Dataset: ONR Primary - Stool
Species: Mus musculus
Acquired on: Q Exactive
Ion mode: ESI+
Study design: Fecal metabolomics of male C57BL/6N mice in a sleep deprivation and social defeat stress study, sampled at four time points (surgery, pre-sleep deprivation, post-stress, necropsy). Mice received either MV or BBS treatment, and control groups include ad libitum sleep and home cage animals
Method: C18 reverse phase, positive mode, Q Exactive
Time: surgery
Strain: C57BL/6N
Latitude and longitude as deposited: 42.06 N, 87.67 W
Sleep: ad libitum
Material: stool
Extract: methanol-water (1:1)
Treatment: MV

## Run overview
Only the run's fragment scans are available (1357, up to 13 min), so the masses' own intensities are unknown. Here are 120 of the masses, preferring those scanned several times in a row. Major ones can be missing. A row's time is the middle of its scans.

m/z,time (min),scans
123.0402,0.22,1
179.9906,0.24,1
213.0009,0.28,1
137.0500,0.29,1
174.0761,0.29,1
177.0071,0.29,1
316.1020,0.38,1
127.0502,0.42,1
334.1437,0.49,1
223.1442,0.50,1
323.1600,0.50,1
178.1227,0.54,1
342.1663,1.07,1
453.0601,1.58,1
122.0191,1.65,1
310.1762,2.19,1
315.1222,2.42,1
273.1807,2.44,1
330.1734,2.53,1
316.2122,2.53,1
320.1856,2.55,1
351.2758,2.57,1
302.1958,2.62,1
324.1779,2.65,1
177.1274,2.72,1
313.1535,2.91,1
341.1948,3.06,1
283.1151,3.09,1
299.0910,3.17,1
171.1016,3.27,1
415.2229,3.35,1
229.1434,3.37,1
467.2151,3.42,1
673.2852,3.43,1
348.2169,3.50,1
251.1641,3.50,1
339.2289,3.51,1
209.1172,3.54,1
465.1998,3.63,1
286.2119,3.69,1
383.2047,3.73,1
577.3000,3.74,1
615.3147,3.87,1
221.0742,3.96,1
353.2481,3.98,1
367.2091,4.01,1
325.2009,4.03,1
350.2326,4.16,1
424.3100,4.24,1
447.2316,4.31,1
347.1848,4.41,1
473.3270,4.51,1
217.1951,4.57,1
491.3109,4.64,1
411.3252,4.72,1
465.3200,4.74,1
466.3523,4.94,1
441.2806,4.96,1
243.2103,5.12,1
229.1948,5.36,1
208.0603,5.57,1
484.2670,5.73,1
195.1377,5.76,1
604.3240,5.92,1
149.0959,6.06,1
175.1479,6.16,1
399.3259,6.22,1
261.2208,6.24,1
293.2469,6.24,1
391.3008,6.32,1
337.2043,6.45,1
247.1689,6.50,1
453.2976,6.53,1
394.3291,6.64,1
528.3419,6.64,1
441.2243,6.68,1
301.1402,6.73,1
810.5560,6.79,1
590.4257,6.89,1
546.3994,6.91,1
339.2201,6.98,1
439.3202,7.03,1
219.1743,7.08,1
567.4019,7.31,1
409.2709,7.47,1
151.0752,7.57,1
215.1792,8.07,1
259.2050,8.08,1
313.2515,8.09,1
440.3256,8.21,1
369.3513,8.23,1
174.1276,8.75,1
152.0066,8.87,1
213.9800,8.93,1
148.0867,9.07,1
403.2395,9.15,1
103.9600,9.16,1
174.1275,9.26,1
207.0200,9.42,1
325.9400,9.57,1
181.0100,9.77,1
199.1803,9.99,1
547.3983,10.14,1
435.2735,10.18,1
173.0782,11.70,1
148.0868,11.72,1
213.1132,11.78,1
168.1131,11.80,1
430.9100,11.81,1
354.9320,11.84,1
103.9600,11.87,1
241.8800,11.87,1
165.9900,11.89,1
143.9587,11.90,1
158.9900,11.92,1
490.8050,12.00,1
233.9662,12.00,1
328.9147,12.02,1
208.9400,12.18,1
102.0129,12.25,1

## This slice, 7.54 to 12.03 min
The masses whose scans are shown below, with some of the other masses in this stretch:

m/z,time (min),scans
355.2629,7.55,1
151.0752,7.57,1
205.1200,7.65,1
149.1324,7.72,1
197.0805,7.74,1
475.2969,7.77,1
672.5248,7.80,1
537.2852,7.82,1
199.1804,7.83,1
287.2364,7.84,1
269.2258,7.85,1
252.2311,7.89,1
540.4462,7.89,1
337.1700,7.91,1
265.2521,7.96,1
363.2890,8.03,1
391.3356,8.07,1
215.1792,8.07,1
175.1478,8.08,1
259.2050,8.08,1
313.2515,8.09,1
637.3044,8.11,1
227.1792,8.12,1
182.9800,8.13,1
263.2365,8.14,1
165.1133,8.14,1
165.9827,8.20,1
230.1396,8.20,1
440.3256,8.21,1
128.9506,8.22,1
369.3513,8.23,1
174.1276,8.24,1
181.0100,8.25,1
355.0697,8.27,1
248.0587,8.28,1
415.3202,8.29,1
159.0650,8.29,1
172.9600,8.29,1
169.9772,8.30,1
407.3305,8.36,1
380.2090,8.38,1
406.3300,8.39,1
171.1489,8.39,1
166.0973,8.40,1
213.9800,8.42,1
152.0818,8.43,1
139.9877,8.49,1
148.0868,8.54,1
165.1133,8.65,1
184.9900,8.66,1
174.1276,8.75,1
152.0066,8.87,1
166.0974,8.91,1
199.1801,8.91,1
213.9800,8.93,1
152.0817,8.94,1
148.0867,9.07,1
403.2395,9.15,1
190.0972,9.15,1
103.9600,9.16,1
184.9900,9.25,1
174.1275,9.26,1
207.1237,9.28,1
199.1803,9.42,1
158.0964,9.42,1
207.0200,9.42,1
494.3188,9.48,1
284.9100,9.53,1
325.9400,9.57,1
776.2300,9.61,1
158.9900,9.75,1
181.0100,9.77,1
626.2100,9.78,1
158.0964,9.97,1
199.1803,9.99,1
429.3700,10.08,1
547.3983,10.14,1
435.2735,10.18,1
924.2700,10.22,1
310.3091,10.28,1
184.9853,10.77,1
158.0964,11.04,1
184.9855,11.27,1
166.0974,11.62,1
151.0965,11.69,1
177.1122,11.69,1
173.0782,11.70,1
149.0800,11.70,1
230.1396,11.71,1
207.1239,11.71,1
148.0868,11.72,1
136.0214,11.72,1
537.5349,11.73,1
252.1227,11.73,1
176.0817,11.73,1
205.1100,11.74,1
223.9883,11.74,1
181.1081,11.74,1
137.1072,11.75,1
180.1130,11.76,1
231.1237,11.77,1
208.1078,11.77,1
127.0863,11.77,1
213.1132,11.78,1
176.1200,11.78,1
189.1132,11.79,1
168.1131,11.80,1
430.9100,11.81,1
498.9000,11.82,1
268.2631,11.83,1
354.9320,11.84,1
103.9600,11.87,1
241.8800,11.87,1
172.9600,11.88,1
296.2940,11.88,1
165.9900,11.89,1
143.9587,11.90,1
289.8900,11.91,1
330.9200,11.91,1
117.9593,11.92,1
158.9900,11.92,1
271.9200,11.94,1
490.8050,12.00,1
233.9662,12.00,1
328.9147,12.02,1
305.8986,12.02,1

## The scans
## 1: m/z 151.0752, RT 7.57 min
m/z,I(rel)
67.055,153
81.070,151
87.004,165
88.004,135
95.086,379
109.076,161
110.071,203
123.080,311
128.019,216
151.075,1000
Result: Composition C9H11O2+; not identified further.

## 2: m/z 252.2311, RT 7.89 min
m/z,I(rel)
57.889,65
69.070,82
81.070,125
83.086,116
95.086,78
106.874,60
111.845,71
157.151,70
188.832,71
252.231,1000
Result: Best ion formula, uncertain: C16H30NO+. Estimated probability 0.72.
Peak formulas, by exact mass: 252.231 = C16H30NO+ precursor; 95.086 = C7H11+; 83.086 = C6H11+; 81.070 = C6H9+; 69.070 = C5H9+

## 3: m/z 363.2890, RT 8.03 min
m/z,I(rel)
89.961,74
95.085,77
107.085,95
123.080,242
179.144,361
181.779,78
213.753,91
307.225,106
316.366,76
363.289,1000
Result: Best ion formula, uncertain: C23H39O3+. Estimated probability 0.86.
Peak formulas, by exact mass: 363.289 = C23H39O3+ precursor; 179.144 = C12H19O+; 123.080 = C8H11O+; 107.085 = C8H11+; 95.085 = C7H11+
Chance of each structure for C23H38O3 [M+H]+: 1-(4-butoxy-5-hexyl-2-hydroxyphenyl)heptan-1-one, CCCCCCC(=O)c1cc(CCCCCC)c(OCCCC)cc1O 10%; C=C(C)Cc1cc(CCCCCC)oc1CCCCCCCC(=O)OC 8%; methyl 11-(3,4-dimethyl-5-pentylfuran-2-yl)undec-10-enoate, CCCCCc1oc(C=CCCCCCCCCC(=O)OC)c(C)c1C 5%; something else 77%

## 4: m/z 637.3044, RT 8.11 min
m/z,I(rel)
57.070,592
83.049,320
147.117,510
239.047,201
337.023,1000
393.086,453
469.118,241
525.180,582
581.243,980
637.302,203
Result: [M+H]+ of C33H50O8P2; best candidate, uncertain: CC(C)(C)c1ccc(OP2(=O)OCC3(CO2)COP(=O)(Oc2ccc(C(C)(C)C)cc2C(C)(C)C)OC3)c(C(C)(C)C)c1. Estimated probability 0.64.
Peak formulas, by exact mass: 637.302 = C33H51O8P2+ precursor; 581.243 = C29H43O8P2+ (loss of C4H8); 525.180 = C25H35O8P2+; 469.118 = C21H27O8P2+; 393.086 = C15H23O8P2+; 337.023 = C11H15O8P2+; 239.047 = C11H12O4P+; 147.117 = C11H15+; 83.049 = C5H7O+; 57.070 = C4H9+
Chance of each structure for C33H50O8P2 [M+H]+: CC(C)(C)c1ccc(OP2(=O)OCC3(CO2)COP(=O)(Oc2ccc(C(C)(C)C)cc2C(C)(C)C)OC3)c(C(C)(C)C)c1 64%; something else 36%

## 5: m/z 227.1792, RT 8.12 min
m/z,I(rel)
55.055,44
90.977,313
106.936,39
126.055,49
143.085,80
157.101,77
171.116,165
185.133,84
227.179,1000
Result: Composition C17H23+; not identified further. Estimated probability 1.00.
Peak formulas, by exact mass: 227.179 = C17H23+ precursor; 185.133 = C14H17+ (loss of C3H6); 171.116 = C13H15+ (loss of C4H8); 157.101 = C12H13+ (loss of C5H10); 143.085 = C11H11+ (loss of C6H12); 55.055 = C4H7+

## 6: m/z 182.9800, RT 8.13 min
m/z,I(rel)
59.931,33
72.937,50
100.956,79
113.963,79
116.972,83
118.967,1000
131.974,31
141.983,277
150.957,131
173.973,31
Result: Likely inorganic or metal-containing ion. Estimated probability 0.80.

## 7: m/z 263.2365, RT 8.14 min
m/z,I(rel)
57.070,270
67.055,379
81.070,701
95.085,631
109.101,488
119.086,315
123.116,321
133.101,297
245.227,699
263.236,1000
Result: Composition C18H31O+; not identified further. Estimated probability 1.00.
Peak formulas, by exact mass: 263.236 = C18H31O+ precursor; 245.227 = C18H29+ (loss of H2O); 133.101 = C10H13+; 123.116 = C9H15+; 119.086 = C9H11+; 109.101 = C8H13+; 95.085 = C7H11+; 81.070 = C6H9+; 67.055 = C5H7+; 57.070 = C4H9+

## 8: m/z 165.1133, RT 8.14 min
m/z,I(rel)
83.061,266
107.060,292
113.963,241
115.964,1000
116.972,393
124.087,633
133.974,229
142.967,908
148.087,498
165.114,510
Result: Best ion formula, uncertain: C8H13N4+. Much of the strong signal is not assigned to this ion.

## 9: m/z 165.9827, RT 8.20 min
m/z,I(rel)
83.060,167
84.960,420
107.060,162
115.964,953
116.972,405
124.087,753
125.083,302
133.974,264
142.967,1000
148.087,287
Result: Likely inorganic or metal-containing ion. Estimated probability 0.80.

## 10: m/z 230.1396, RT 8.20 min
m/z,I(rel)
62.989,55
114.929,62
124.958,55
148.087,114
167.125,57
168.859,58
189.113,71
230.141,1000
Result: Composition C12H16N5+; not identified further. This scan alone may not settle the call.

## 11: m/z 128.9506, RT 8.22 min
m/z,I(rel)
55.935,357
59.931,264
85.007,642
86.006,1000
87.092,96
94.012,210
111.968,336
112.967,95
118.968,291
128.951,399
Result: Likely inorganic or metal-containing ion. This scan alone may not settle the call. Estimated probability 0.78.

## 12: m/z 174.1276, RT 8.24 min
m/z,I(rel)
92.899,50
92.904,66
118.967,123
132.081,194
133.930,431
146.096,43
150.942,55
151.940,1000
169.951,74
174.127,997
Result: Best ion formula, uncertain: C12H16N+. This scan alone may not settle the call. Much of the strong signal is not assigned to this ion.

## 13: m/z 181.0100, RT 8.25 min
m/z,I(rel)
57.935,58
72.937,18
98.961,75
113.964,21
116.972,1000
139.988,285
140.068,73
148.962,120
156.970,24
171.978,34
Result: Likely inorganic or metal-containing ion. Estimated probability 0.80.

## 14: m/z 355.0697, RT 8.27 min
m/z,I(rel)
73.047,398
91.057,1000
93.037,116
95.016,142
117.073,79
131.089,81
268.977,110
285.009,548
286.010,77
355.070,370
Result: Likely siloxane background ion. Estimated probability 0.95.

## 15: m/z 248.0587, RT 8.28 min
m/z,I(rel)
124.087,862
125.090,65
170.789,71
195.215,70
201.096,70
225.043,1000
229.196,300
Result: Likely siloxane background ion. Estimated probability 0.95.

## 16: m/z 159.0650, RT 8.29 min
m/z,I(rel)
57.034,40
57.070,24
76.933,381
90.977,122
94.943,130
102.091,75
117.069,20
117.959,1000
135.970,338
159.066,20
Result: Likely inorganic or metal-containing ion. Estimated probability 0.80.

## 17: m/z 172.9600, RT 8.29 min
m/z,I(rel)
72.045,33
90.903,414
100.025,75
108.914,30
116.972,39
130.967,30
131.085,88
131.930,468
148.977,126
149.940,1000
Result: Likely inorganic or metal-containing ion. Estimated probability 0.80.

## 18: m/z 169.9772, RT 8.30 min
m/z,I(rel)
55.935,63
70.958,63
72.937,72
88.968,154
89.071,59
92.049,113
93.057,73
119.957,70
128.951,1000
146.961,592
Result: Likely inorganic or metal-containing ion. Estimated probability 0.80.

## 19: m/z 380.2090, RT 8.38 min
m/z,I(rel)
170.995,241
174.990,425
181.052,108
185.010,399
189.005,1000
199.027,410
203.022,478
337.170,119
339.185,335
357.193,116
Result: Likely metal adduct ion. Estimated probability 0.57.

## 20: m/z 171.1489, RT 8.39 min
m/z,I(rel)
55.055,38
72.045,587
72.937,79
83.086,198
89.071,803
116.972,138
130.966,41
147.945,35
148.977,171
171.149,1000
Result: [M+H]+ of C9H18N2O; best candidate, uncertain: 3-Cyclohexyl-1,1-dimethylurea, CN(C)C(=O)NC1CCCCC1. Estimated probability 0.59.
Peak formulas, by exact mass: 171.149 = C9H19N2O+ precursor; 89.071 = C3H9N2O+ (loss of C6H10); 83.086 = C6H11+ (loss of C3H8N2O); 72.045 = C3H6NO+ (loss of C6H13N); 55.055 = C4H7+
Chance of each structure for C9H18N2O [M+H]+: 3-Cyclohexyl-1,1-dimethylurea, CN(C)C(=O)NC1CCCCC1 59%; something else 41%

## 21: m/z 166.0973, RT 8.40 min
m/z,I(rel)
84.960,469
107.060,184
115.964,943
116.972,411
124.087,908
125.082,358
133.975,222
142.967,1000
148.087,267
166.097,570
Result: Likely formula C8H11N3O ([M+H]+, ion C8H12N3O+). Much of the strong signal is not assigned to this ion.

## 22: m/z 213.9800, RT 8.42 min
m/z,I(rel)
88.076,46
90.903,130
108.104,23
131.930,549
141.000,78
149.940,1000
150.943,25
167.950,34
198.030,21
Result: Likely inorganic or metal-containing ion. Estimated probability 0.80.

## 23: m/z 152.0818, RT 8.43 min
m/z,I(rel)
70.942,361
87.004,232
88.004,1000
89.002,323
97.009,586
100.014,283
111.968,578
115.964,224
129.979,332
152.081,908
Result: Best ion formula, uncertain: C7H10N3O+.

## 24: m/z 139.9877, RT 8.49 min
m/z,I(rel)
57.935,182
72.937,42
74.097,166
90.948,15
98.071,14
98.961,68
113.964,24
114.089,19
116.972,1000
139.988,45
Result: Likely inorganic or metal-containing ion. This scan alone may not settle the call. Estimated probability 0.78.

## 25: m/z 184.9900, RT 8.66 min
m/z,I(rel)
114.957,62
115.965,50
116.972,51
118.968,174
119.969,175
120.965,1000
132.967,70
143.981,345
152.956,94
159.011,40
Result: Likely inorganic or metal-containing ion. Estimated probability 0.80.

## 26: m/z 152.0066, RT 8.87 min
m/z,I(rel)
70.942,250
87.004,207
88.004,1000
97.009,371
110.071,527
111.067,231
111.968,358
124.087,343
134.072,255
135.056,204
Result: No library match. No formula scored well.

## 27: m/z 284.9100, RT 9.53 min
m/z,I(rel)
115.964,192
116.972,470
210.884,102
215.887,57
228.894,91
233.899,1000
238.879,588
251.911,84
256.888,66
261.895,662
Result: Likely inorganic or metal-containing ion. Estimated probability 0.80.

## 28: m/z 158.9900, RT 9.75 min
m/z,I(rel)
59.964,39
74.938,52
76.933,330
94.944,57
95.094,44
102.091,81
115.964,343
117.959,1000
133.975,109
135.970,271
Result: Likely inorganic or metal-containing ion. Estimated probability 0.80.

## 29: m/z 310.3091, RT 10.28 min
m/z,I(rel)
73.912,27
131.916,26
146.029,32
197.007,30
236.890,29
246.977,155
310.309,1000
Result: Best ion formula, uncertain: C20H40NO+. Possibly formed in the source.

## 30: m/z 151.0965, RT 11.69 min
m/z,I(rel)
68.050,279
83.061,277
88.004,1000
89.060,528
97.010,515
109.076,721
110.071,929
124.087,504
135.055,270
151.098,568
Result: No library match. No formula scored well. Low-mass fragments fit 110.071 C5H8N3+, 109.076 C6H9N2+, 89.060 C4H9O2+, 83.061 C4H7N2+, 68.050 C4H6N+. Commonly read as 110.071 (histidine immonium), 89.060 (polyethylene glycol unit), though other structures fit.

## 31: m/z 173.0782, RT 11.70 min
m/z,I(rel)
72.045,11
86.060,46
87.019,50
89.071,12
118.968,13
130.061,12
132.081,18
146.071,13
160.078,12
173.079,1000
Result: Best ion formula, uncertain: C6H14NaO4+. This ion alone may not settle the call.

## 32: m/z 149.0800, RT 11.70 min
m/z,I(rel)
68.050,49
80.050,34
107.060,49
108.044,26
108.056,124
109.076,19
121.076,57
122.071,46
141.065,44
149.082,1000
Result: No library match. No formula scored well. Low-mass fragments fit 122.071 C6H8N3+, 121.076 C7H9N2+, 107.060 C6H7N2+, 80.050 C5H6N+, 68.050 C4H6N+.

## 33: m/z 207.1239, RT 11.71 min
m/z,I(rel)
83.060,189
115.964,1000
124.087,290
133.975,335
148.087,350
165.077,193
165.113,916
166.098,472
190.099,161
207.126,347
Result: Composition C10H15N4O+; not identified further. Estimated probability 0.95.
Peak formulas, by exact mass: 207.126 = C10H15N4O+ precursor; 166.098 = C8H12N3O+ (loss of C2H3N); 165.113 = C8H13N4+ (loss of C2H2O); 165.077 = C7H9N4O+ (loss of C3H6); 148.087 = C8H10N3+ (loss of C2H5NO); 124.087 = C6H10N3+ (loss of C4H5NO); 83.060 = C4H7N2+

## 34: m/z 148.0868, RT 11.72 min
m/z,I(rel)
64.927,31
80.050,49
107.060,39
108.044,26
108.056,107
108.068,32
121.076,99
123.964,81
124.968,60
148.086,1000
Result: Best ion formula, uncertain: C8H10N3+. Possibly formed in the source. Estimated probability 0.85.
Peak formulas, by exact mass: 148.086 = C8H10N3+ precursor; 121.076 = C7H9N2+ (loss of HCN); 108.068 = C6H8N2+•; 108.056 = C5H6N3+ (loss of C3H4); 107.060 = C6H7N2+ (loss of C2H3N); 80.050 = C5H6N+ (loss of C3H4N2)

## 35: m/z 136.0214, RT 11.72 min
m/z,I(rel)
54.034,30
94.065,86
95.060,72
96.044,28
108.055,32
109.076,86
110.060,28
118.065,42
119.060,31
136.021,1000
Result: Best ion formula, uncertain: C7H6NS+. This spectrum alone may not be enough to confirm it.

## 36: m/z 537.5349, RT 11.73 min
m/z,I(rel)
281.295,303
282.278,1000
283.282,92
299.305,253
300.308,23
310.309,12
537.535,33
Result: [M+H]+ of C34H68N2O2; a weak lead is N-[2-(hexadecanoylamino)ethyl]hexadecanamide, CCCCCCCCCCCCCCCC(=O)NCCNC(=O)CCCCCCCCCCCCCCC or something close to it. Estimated probability 0.68.
Peak formulas, by exact mass: 537.535 = C34H69N2O2+ precursor; 299.305 = C18H39N2O+; 282.278 = C18H36NO+; 281.295 = C18H37N2+

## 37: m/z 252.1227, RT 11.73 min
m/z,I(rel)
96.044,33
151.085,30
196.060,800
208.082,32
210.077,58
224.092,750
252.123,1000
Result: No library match. Formula candidates: C13H18NO4+, score 0.84. Assuming C13H18NO4+: assigned product ions: 224.092 C11H14NO4+, 210.077 C10H12NO4+, 196.060 C9H10NO4+, 96.044 C5H6NO+. Losses from the precursor: C2H4 to 224.092, C4H8 to 196.060.

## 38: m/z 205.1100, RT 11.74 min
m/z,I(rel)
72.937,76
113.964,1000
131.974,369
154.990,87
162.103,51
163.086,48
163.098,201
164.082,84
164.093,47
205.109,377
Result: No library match. No formula scored well. Low-mass fragments fit 163.098 C8H11N4+, 162.103 C9H12N3+.

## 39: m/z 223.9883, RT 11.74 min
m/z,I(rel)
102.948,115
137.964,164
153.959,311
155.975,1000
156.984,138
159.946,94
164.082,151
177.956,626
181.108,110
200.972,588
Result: Likely inorganic or metal-containing ion. Estimated probability 0.80.

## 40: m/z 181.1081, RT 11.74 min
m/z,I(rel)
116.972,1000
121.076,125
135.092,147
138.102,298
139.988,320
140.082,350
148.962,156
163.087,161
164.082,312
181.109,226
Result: Composition C8H13N4O+; not identified further. This ion alone may not settle the call.

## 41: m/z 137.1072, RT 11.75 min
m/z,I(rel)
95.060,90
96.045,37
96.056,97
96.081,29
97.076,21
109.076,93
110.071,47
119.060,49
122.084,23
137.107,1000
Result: Composition C8H13N2+; not identified further. Estimated probability 0.98.
Peak formulas, by exact mass: 137.107 = C8H13N2+ precursor; 122.084 = C7H10N2+•; 109.076 = C6H9N2+ (loss of C2H4); 97.076 = C5H9N2+ (loss of C3H4); 96.081 = C6H10N+ (loss of C2H3N); 95.060 = C5H7N2+ (loss of C3H6)
Chance of each structure for C8H12N2 [M+H]+: 2-ethyl-3,5-dimethylpyrazine, CCc1ncc(C)nc1C 14%; 2,3,5,6-Tetramethylpyrazine, Cc1nc(C)c(C)nc1C 6%; 3-Ethyl-2,5-dimethylpyrazine, CCc1nc(C)cnc1C 6%; 2-Isopropyl-5-methylpyrazine, Cc1cnc(C(C)C)cn1 4%; 5-Ethyl-2,3-dimethylpyrazine, CCc1cnc(C)c(C)n1 3%; something else 67%

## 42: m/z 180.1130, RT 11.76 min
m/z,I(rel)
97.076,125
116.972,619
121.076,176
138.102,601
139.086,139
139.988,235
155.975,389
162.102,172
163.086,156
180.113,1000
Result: Best ion formula, uncertain: C9H14N3O+.

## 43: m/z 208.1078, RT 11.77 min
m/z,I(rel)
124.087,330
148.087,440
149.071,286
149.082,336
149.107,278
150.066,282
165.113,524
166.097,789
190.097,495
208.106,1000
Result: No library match. No formula scored well. Losses from the precursor: H2O to 190.097, C2H2O to 166.097, C2H4O2 to 148.087. Low-mass fragments fit 166.097 C8H12N3O+, 149.107 C9H13N2+, 149.082 C7H9N4+, 148.087 C8H10N3+, 124.087 C6H10N3+.

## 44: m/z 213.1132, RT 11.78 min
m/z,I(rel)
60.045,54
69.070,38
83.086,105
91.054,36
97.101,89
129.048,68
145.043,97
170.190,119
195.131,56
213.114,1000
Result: Best ion formula, uncertain: C12H13N4+. This scan alone may not settle the call.

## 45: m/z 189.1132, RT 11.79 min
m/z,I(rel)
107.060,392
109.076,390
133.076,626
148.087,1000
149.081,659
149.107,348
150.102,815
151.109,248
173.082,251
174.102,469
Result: Best ion formula, uncertain: C10H13N4+. This scan alone may not settle the call. Estimated probability 0.90.
Peak formulas, by exact mass: 173.082 = C9H9N4+ (loss of CH4); 150.102 = C8H12N3+ (loss of C2HN); 149.107 = C9H13N2+ (loss of CN2); 149.081 = C7H9N4+ (loss of C3H4); 148.087 = C8H10N3+ (loss of C2H3N); 133.076 = C8H9N2+ (loss of C2H4N2); 109.076 = C6H9N2+ (loss of C4H4N2); 107.060 = C6H7N2+ (loss of C4H6N2)

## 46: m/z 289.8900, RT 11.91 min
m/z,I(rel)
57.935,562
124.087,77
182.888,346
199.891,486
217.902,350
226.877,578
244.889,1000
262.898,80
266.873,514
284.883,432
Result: Likely inorganic or metal-containing ion. Estimated probability 0.80.

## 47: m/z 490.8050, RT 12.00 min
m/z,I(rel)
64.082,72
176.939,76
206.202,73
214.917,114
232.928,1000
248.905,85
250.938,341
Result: Likely inorganic or metal-containing ion. Estimated probability 0.80.

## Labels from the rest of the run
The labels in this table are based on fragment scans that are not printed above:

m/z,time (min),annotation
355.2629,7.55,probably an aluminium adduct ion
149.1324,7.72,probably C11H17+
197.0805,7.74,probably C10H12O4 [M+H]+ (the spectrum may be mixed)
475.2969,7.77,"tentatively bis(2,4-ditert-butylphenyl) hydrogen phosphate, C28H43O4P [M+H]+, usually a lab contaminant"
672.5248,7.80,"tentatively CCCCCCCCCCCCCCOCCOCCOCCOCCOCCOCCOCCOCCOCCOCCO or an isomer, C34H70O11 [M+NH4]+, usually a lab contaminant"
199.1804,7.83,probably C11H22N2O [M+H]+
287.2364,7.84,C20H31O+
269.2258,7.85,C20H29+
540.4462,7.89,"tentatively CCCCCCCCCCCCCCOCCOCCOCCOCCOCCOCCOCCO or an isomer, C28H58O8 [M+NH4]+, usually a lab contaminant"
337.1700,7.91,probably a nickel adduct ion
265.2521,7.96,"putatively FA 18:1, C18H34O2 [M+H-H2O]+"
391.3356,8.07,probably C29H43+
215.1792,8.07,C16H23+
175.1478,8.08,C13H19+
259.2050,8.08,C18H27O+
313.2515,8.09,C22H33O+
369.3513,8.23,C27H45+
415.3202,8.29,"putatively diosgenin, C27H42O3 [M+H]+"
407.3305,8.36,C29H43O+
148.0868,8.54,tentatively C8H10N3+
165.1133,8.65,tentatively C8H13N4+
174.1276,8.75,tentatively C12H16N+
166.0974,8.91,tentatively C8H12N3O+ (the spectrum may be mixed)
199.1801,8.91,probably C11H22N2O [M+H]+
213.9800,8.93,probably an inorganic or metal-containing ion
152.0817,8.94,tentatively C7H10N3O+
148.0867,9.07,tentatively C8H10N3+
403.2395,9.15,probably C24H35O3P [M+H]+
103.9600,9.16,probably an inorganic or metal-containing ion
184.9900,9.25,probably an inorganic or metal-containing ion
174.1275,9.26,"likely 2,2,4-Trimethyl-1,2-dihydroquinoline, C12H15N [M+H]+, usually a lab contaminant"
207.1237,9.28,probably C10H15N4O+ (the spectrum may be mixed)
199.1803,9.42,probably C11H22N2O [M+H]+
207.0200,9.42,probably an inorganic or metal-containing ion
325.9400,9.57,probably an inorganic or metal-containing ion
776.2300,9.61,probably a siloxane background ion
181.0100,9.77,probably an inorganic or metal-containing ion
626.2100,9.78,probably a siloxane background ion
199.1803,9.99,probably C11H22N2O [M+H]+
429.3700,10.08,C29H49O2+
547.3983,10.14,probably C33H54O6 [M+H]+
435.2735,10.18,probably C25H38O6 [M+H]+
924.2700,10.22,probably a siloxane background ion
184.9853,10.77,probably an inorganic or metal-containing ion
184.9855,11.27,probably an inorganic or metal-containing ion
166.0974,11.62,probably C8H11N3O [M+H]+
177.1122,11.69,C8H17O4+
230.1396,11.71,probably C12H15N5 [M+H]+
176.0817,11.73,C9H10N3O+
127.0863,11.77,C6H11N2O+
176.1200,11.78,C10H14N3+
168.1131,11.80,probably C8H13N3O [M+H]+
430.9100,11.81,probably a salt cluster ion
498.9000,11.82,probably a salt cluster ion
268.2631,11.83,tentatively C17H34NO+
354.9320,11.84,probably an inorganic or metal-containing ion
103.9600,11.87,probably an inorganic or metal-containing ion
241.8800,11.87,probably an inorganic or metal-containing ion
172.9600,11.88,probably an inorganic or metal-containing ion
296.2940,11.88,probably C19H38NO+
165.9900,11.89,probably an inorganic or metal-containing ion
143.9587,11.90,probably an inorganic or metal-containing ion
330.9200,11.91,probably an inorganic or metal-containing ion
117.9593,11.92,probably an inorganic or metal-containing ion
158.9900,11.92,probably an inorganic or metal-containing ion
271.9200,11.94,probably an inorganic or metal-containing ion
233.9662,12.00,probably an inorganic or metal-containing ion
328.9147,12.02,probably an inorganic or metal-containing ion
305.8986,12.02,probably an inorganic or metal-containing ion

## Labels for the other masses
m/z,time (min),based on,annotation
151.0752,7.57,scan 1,probably C9H11O2+
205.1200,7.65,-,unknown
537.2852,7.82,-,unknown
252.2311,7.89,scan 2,tentatively C16H30NO+
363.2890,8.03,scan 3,tentatively C23H39O3+
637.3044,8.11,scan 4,"tentatively CC(C)(C)c1ccc(OP2(=O)OCC3(CO2)COP(=O)(Oc2ccc(C(C)(C)C)cc2C(C)(C)C)OC3)c(C(C)(C)C)c1, C33H50O8P2 [M+H]+, usually a lab contaminant"
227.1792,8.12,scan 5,C17H23+
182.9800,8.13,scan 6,probably an inorganic or metal-containing ion
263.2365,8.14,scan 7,C18H31O+
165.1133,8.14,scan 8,tentatively C8H13N4+ (the spectrum may be mixed)
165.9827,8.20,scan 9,probably an inorganic or metal-containing ion
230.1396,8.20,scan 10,probably C12H16N5+
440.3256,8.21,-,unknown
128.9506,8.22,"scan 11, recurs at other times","probably an inorganic or metal-containing ion (perhaps background, or a peak's tail)"
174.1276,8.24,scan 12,tentatively C12H16N+ (the spectrum may be mixed)
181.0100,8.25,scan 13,probably an inorganic or metal-containing ion
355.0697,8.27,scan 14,probably a siloxane background ion
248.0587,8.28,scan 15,probably a siloxane background ion
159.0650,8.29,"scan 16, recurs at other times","probably an inorganic or metal-containing ion (perhaps background, or a peak's tail)"
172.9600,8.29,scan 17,probably an inorganic or metal-containing ion
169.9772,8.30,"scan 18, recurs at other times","probably an inorganic or metal-containing ion (perhaps background, or a peak's tail)"
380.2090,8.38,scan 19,probably a metal adduct ion
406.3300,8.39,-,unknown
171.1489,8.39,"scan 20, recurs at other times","tentatively 3-Cyclohexyl-1,1-dimethylurea, C9H18N2O [M+H]+ (perhaps background, or a peak's tail)"
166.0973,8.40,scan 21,probably C8H11N3O [M+H]+ (the spectrum may be mixed)
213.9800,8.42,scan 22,probably an inorganic or metal-containing ion
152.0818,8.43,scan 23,tentatively C7H10N3O+
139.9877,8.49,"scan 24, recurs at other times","probably an inorganic or metal-containing ion (perhaps background, or a peak's tail)"
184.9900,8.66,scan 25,probably an inorganic or metal-containing ion
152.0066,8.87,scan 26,unknown
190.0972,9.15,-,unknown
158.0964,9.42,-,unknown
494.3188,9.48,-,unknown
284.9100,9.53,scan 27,probably an inorganic or metal-containing ion
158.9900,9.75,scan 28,probably an inorganic or metal-containing ion
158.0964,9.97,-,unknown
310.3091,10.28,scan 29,tentatively C20H40NO+
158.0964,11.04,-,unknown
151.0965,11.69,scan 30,unknown
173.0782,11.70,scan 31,tentatively C6H14NaO4+
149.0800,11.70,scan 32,unknown
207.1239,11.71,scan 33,C10H15N4O+
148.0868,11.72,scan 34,tentatively C8H10N3+
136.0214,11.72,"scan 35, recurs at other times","tentatively C7H6NS+ (perhaps background, or a peak's tail)"
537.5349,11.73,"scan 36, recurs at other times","tentatively N-[2-(hexadecanoylamino)ethyl]hexadecanamide or an isomer, C34H68N2O2 [M+H]+, usually a lab contaminant (perhaps background, or a peak's tail)"
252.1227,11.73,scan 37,unknown
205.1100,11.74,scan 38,unknown
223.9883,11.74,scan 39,probably an inorganic or metal-containing ion
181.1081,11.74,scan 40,probably C8H13N4O+
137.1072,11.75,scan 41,C8H13N2+
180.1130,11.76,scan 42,tentatively C9H14N3O+
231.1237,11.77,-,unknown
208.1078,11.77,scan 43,unknown
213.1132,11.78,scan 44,tentatively C12H13N4+
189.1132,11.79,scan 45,tentatively C10H13N4+
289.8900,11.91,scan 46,probably an inorganic or metal-containing ion
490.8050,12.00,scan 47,probably an inorganic or metal-containing ion